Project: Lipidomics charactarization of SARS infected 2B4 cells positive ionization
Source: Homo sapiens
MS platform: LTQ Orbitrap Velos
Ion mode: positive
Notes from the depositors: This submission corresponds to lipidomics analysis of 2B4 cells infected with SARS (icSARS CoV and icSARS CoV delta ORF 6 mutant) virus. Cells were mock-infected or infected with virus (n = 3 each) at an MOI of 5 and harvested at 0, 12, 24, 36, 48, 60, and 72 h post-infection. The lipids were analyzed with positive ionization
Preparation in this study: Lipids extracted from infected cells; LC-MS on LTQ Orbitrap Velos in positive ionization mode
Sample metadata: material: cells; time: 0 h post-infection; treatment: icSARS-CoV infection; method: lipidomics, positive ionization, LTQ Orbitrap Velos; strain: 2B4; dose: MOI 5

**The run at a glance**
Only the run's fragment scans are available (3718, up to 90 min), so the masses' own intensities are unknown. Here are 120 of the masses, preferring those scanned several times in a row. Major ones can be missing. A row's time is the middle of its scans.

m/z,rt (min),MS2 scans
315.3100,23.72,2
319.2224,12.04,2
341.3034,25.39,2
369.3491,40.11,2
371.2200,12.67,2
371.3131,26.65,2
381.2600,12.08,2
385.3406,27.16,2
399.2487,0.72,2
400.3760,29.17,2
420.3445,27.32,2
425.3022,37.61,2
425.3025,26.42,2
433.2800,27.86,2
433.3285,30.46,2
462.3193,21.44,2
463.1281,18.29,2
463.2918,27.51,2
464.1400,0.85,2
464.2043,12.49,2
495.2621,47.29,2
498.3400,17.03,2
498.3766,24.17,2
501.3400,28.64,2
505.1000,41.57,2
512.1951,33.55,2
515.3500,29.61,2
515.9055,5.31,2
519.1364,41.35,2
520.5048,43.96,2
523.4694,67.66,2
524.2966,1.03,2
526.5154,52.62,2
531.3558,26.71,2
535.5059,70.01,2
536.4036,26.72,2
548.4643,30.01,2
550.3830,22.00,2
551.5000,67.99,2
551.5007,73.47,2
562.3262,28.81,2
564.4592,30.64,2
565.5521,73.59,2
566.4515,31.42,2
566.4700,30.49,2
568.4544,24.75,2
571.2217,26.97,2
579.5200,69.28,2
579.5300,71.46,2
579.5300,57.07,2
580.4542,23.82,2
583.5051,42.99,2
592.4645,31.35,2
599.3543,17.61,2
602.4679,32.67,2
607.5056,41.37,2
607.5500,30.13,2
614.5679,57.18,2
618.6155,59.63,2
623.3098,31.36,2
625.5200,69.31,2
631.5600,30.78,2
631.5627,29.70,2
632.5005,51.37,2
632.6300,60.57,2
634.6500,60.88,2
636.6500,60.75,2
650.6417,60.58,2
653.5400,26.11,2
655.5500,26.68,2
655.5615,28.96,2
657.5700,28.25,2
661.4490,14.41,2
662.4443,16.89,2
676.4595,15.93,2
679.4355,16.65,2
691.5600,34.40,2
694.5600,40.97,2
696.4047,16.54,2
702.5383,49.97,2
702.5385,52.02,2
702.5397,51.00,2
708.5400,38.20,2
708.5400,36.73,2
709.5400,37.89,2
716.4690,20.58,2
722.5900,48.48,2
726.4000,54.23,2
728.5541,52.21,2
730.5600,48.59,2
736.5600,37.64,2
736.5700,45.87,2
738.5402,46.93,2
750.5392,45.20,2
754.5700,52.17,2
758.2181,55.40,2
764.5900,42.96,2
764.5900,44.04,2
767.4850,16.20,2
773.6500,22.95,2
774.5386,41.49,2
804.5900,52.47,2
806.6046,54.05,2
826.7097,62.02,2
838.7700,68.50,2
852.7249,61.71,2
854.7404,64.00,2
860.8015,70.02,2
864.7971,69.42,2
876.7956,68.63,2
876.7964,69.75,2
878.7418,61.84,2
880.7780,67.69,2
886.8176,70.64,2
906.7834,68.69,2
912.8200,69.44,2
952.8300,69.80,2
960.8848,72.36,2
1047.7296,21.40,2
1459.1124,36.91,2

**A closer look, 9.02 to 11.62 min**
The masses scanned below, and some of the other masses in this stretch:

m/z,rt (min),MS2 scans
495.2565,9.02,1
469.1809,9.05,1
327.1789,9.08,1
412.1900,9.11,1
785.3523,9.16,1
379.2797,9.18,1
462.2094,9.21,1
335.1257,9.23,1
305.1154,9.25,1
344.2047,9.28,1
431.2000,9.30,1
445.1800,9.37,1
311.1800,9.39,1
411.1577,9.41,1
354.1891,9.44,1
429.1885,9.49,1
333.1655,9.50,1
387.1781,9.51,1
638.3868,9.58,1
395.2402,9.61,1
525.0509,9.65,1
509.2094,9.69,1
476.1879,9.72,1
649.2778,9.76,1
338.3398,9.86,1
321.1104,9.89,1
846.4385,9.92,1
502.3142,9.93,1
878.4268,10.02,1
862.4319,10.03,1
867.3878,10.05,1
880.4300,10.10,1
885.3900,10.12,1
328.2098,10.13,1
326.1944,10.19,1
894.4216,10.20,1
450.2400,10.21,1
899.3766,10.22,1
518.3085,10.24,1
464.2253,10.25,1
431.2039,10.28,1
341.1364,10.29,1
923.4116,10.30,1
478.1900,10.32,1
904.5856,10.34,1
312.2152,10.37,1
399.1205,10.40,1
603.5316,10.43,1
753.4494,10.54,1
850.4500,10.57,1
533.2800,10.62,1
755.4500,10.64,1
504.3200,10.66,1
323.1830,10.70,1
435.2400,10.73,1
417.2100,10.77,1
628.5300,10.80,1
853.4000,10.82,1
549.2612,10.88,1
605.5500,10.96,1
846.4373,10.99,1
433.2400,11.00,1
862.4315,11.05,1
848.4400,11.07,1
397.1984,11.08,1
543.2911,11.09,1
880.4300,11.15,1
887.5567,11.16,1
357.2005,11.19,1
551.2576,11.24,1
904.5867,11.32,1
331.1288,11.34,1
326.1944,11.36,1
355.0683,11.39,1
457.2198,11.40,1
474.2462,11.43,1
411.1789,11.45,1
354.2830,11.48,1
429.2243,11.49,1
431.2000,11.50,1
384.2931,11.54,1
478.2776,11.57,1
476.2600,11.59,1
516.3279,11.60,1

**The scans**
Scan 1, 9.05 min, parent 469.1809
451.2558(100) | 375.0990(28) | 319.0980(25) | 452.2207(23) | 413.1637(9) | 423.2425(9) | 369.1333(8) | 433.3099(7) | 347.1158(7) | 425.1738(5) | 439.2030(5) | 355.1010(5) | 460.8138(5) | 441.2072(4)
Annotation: Best ion formula, uncertain: C24H30NaO8+. This scan alone may not settle the call. Much of the strong signal is not assigned to this ion.

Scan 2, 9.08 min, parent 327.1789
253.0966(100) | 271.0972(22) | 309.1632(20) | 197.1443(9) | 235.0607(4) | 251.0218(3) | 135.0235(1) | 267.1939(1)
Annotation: Best ion formula, uncertain: C17H27O6+. This scan alone may not settle the call. Much of the strong signal is not assigned to this ion.

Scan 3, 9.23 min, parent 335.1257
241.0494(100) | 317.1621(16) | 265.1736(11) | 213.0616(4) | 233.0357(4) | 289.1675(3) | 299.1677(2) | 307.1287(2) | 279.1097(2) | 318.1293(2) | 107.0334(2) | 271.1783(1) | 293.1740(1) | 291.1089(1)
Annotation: Formula candidates: C21H19O4+, score 0.30. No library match.

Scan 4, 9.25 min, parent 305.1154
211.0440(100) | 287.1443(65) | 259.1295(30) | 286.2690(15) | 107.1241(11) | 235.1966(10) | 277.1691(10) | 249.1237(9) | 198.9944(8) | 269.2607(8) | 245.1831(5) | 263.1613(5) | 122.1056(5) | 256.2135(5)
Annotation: Best ion formula, uncertain: C20H17O3+. This scan alone may not settle the call. Much of the strong signal is not assigned to this ion.

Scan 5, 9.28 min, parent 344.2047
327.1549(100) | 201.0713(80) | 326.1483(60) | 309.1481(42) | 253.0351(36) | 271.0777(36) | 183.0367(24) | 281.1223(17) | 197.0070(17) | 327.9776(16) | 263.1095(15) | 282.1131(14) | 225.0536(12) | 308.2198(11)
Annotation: Best ion formula, uncertain: C17H30NO6+. This scan alone may not settle the call. Much of the strong signal is not assigned to this ion.

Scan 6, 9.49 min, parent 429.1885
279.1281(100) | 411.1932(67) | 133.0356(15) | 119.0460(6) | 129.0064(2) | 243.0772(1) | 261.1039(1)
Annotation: Best ion formula, uncertain: C24H29O7+. This scan alone may not settle the call. Much of the strong signal is not assigned to this ion.

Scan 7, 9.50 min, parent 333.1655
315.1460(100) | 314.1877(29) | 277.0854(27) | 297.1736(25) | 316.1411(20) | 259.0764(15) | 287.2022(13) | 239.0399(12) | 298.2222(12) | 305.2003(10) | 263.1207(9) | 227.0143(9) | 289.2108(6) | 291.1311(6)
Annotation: Best ion formula, uncertain: C17H26NaO5+. This scan alone may not settle the call. Much of the strong signal is not assigned to this ion.

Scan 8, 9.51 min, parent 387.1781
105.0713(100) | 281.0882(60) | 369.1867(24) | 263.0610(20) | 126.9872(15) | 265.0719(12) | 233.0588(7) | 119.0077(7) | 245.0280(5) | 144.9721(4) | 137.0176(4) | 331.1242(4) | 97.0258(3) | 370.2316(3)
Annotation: Best ion formula, uncertain: C22H27O6+. This scan alone may not settle the call. Much of the strong signal is not assigned to this ion.

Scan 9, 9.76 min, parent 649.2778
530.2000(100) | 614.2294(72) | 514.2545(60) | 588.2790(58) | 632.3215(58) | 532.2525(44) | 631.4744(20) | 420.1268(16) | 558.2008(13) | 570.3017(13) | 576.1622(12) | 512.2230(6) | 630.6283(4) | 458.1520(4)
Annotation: Formula candidates: C36H40F3N4O2S+, score 0.20. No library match.

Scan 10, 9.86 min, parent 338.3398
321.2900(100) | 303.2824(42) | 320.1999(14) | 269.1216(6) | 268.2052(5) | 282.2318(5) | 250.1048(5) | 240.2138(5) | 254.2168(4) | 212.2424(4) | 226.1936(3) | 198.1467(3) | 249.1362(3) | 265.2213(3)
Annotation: The ion is C22H44NO+. This scan alone may not settle the call. Much of the strong signal is not assigned to this ion.

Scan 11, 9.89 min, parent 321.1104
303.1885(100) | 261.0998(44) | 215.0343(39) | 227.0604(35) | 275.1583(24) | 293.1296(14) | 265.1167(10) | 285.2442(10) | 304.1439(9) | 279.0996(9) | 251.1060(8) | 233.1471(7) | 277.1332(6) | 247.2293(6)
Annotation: The ion is C20H17O4+. This scan alone may not settle the call. Much of the strong signal is not assigned to this ion.

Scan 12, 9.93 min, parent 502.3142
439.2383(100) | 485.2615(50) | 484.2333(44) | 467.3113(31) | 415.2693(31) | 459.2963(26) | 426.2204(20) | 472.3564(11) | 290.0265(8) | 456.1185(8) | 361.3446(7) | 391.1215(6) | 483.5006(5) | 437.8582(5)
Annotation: The ion is C29H44NO6+. This scan alone may not settle the call.

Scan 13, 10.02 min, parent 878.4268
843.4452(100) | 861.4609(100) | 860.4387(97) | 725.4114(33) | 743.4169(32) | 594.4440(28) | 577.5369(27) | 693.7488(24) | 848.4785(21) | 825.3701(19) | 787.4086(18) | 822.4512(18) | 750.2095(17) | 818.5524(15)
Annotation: Best ion formula, uncertain: C48H64NO14+. Another ion of the same compound would help confirm this. Much of the strong signal is not assigned to this ion.

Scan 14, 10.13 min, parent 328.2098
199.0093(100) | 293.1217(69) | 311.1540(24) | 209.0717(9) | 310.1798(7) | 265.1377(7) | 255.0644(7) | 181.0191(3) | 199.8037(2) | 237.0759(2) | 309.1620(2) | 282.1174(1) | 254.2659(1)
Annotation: Best ion formula, uncertain: C17H30NO5+. This scan alone may not settle the call. Much of the strong signal is not assigned to this ion.

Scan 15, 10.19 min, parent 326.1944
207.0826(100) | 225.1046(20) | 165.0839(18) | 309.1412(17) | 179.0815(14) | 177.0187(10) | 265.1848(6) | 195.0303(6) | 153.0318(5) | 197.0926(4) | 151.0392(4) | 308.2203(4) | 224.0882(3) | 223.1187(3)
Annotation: The ion is C17H28NO5+. This scan alone may not settle the call. Much of the strong signal is not assigned to this ion.

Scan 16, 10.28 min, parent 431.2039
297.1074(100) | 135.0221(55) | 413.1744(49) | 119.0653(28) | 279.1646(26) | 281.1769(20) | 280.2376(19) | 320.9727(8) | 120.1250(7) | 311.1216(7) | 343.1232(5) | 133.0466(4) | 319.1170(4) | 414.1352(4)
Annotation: The ion is C24H31O7+. This scan alone may not settle the call. Much of the strong signal is not assigned to this ion.

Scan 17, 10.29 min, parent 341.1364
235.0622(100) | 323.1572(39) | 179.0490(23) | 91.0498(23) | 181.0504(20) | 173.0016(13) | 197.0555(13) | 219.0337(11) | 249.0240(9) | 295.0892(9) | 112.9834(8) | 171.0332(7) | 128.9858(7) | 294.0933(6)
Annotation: Best ion formula, uncertain: C20H21O5+. This scan alone may not settle the call.

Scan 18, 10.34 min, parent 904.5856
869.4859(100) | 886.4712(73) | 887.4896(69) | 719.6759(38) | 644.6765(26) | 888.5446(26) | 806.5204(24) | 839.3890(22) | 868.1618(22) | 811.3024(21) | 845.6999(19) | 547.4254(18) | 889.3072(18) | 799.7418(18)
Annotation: Best ion formula, uncertain: C47H87NO13P+. Much of the strong signal is not assigned to this ion.

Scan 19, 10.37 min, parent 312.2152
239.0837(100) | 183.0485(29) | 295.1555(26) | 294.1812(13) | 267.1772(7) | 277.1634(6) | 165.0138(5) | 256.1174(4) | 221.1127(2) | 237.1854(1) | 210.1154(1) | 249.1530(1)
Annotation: Best ion formula, uncertain: C17H30NO4+. This scan alone may not settle the call. Much of the strong signal is not assigned to this ion.

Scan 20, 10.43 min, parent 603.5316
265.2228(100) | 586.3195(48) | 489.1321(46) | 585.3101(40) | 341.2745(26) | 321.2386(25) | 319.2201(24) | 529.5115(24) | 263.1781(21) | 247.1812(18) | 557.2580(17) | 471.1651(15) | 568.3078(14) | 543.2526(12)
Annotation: Best ion formula, uncertain: C39H71O4+. Much of the strong signal is not assigned to this ion.

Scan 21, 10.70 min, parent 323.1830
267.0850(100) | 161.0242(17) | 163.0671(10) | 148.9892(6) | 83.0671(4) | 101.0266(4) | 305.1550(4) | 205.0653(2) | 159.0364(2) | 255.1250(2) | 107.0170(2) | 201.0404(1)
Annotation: Best ion formula, uncertain: C18H27O5+. This scan alone may not settle the call. Much of the strong signal is not assigned to this ion.

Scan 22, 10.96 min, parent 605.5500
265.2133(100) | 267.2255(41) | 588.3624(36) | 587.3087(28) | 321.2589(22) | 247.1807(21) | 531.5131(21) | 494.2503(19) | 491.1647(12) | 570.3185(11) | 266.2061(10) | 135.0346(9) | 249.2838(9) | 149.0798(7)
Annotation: Best ion formula, uncertain: C39H73O4+. This scan alone may not settle the call.

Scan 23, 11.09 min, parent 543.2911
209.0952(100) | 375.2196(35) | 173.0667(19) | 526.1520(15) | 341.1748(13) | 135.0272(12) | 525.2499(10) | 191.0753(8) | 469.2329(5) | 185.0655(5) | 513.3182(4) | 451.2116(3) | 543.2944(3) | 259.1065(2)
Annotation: [M+H]+ of C28H34N10O2; best candidate, uncertain: Cn1cc(Nc2nccc(-c3ccc4c(c3)CN(C3COC3)CCC4NC(=O)c3cn(C(C)(C)C)nn3)n2)cn1. This scan alone may not settle the call. (p = 0.64).
Chance of each structure for C28H34N10O2 [M+H]+:
  Cn1cc(Nc2nccc(-c3ccc4c(c3)CN(C3COC3)CCC4NC(=O)c3cn(C(C)(C)C)nn3)n2)cn1 0.64
  something else 0.36
Peak formulas, by exact mass:
  209.0952 C15H13O+
  341.1748 C22H21N4+
  543.2944 precursor

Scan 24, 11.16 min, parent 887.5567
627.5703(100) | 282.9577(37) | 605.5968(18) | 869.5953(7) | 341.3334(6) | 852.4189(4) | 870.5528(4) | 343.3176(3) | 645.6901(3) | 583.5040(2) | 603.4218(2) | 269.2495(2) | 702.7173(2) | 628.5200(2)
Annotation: Probably PI 36:1, C45H85O13P, as [M+Na]+. This scan alone may not settle the call. (p = 0.78).
Peak formulas, by exact mass:
  627.5703 C42H75O3+

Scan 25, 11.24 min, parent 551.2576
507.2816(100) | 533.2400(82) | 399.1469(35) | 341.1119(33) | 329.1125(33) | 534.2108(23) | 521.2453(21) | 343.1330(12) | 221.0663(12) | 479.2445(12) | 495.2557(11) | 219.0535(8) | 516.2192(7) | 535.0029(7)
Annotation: Best ion formula, uncertain: C30H40NaO8+. This scan alone may not settle the call.

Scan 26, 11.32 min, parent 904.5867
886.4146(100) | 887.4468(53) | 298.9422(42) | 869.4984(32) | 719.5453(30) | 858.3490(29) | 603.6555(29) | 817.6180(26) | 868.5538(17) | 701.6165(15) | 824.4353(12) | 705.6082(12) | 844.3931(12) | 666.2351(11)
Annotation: Best ion formula, uncertain: C47H87NO13P+.

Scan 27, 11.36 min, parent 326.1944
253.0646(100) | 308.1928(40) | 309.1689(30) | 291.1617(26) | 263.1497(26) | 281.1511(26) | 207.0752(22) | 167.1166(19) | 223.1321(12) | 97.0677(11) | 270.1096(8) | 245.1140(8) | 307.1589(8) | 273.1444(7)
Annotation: Best ion formula, uncertain: C17H28NO5+. Much of the strong signal is not assigned to this ion.

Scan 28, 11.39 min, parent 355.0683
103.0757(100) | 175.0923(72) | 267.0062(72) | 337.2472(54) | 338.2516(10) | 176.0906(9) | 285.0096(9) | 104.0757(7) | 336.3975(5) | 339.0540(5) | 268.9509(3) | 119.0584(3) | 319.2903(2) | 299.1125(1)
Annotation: Reads as siloxane background ion. This scan alone may not settle the call. (p = 0.93)

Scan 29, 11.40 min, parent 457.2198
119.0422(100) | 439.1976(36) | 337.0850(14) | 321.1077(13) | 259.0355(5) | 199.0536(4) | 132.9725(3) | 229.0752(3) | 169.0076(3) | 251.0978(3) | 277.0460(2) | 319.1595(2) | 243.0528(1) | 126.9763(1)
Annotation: Best ion formula, uncertain: C26H33O7+. Another ion of the same compound would help confirm this. Much of the strong signal is not assigned to this ion.

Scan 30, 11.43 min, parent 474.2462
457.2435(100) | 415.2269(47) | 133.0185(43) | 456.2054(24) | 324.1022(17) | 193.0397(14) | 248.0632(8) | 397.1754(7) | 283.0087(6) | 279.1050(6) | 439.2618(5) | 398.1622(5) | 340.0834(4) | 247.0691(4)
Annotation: Best ion formula, uncertain: C26H36NO7+. This scan alone may not settle the call. Much of the strong signal is not assigned to this ion.

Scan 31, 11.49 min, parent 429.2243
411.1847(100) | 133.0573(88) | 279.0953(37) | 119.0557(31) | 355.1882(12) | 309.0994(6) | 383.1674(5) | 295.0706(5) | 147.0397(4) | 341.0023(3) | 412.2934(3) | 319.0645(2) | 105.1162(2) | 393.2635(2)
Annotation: Best ion formula, uncertain: C25H33O6+. This scan alone may not settle the call. Much of the strong signal is not assigned to this ion.

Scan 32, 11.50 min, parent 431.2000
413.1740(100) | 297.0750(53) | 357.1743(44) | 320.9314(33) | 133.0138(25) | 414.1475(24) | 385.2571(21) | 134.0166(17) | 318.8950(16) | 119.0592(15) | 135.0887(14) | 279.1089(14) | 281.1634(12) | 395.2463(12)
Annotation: Best ion formula, uncertain: C22H32NaO7+. This scan alone may not settle the call. Much of the strong signal is not assigned to this ion.

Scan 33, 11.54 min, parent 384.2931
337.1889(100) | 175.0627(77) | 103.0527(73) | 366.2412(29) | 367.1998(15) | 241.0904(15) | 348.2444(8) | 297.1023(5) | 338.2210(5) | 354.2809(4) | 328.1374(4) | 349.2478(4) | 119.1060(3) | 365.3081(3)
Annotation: The ion is C18H42NO7+. This scan alone may not settle the call. Much of the strong signal is not assigned to this ion.

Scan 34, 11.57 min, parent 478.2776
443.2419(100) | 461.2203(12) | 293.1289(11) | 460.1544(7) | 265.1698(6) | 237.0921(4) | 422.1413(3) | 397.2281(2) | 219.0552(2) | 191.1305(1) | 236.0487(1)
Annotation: Likely formula C26H36O7 ([M+NH4]+, ion C26H40NO7+). (p = 0.92). Class: Benzene and substituted derivatives. This scan alone may not settle the call.
Chance of each structure for C26H36O7 [M+NH4]+:
  CCCCOCC(O)COc1ccc(C(C)(C)c2ccc(OCC(O)COC=O)cc2)cc1 (in silico) 0.14
  CC(C)COCC(O)COc1ccc(C(C)(C)c2ccc(OCC(O)COC=O)cc2)cc1 (in silico) 0.05
  something else 0.81
Peak formulas, by exact mass:
  443.2419 C26H35O6+ (H2O + NH3 lost)

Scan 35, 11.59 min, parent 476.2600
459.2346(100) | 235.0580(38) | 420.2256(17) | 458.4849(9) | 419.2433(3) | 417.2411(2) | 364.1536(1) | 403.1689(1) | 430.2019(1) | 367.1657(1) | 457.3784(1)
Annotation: Mass differences fit NH3 to 459.2346. No confident formula. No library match.

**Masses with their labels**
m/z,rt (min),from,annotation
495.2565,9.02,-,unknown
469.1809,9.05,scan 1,tentatively C24H30NaO8+ (the spectrum may be mixed)
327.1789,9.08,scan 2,tentatively C17H27O6+ (the spectrum may be mixed)
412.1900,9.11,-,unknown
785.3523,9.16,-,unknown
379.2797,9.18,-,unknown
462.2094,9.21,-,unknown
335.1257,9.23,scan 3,unknown
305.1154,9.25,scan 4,tentatively C20H17O3+ (the spectrum may be mixed)
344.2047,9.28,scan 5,tentatively C17H30NO6+ (the spectrum may be mixed)
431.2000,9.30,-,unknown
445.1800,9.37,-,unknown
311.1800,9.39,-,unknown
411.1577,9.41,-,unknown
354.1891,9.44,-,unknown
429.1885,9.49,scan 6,tentatively C24H29O7+ (the spectrum may be mixed)
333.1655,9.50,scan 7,tentatively C17H26NaO5+ (the spectrum may be mixed)
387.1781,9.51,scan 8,tentatively C22H27O6+ (the spectrum may be mixed)
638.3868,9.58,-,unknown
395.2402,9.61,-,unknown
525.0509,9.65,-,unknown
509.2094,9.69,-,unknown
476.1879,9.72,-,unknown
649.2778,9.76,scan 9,unknown
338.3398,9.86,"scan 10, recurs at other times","probably C22H44NO+ (the spectrum may be mixed) (perhaps background, or a peak's tail)"
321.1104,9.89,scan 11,probably C20H17O4+ (the spectrum may be mixed)
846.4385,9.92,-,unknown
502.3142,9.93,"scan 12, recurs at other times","probably C29H44NO6+ (perhaps background, or a peak's tail)"
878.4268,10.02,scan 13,tentatively C48H64NO14+ (the spectrum may be mixed)
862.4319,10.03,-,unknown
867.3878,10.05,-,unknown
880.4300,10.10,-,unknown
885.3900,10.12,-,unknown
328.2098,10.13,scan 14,tentatively C17H30NO5+ (the spectrum may be mixed)
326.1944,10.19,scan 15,probably C17H28NO5+ (the spectrum may be mixed)
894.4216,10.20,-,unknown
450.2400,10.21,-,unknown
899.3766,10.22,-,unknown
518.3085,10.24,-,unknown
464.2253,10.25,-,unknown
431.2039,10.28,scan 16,probably C24H31O7+ (the spectrum may be mixed)
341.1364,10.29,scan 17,tentatively C20H21O5+
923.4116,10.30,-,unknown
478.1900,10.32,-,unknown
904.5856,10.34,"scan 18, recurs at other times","tentatively C47H87NO13P+ (the spectrum may be mixed) (perhaps background, or a peak's tail)"
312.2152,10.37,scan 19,tentatively C17H30NO4+ (the spectrum may be mixed)
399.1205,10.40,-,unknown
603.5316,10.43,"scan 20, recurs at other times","tentatively C39H71O4+ (the spectrum may be mixed) (perhaps background, or a peak's tail)"
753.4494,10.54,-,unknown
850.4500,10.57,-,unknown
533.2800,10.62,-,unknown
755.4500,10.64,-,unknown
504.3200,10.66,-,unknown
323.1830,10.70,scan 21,tentatively C18H27O5+ (the spectrum may be mixed)
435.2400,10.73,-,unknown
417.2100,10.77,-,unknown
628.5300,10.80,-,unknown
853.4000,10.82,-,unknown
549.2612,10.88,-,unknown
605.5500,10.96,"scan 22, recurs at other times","tentatively C39H73O4+ (perhaps background, or a peak's tail)"
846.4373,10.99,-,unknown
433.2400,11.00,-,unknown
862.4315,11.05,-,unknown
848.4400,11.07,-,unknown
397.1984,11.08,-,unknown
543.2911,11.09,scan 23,"tentatively Cn1cc(Nc2nccc(-c3ccc4c(c3)CN(C3COC3)CCC4NC(=O)c3cn(C(C)(C)C)nn3)n2)cn1, C28H34N10O2 [M+H]+"
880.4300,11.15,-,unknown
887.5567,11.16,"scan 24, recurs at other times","likely PI 36:1, C45H85O13P [M+Na]+ (perhaps background, or a peak's tail)"
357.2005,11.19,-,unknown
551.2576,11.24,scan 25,tentatively C30H40NaO8+
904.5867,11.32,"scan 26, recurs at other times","tentatively C47H87NO13P+ (perhaps background, or a peak's tail)"
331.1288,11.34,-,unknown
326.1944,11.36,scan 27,tentatively C17H28NO5+ (the spectrum may be mixed)
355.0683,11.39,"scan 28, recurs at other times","probably a siloxane background ion (perhaps background, or a peak's tail)"
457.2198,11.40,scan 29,tentatively C26H33O7+ (the spectrum may be mixed)
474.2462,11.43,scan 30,tentatively C26H36NO7+ (the spectrum may be mixed)
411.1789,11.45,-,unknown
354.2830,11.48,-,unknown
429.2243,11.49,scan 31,tentatively C25H33O6+ (the spectrum may be mixed)
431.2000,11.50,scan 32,tentatively C22H32NaO7+ (the spectrum may be mixed)
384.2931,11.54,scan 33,probably C18H42NO7+ (the spectrum may be mixed)
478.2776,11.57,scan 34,probably C26H36O7 [M+NH4]+
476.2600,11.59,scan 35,unknown
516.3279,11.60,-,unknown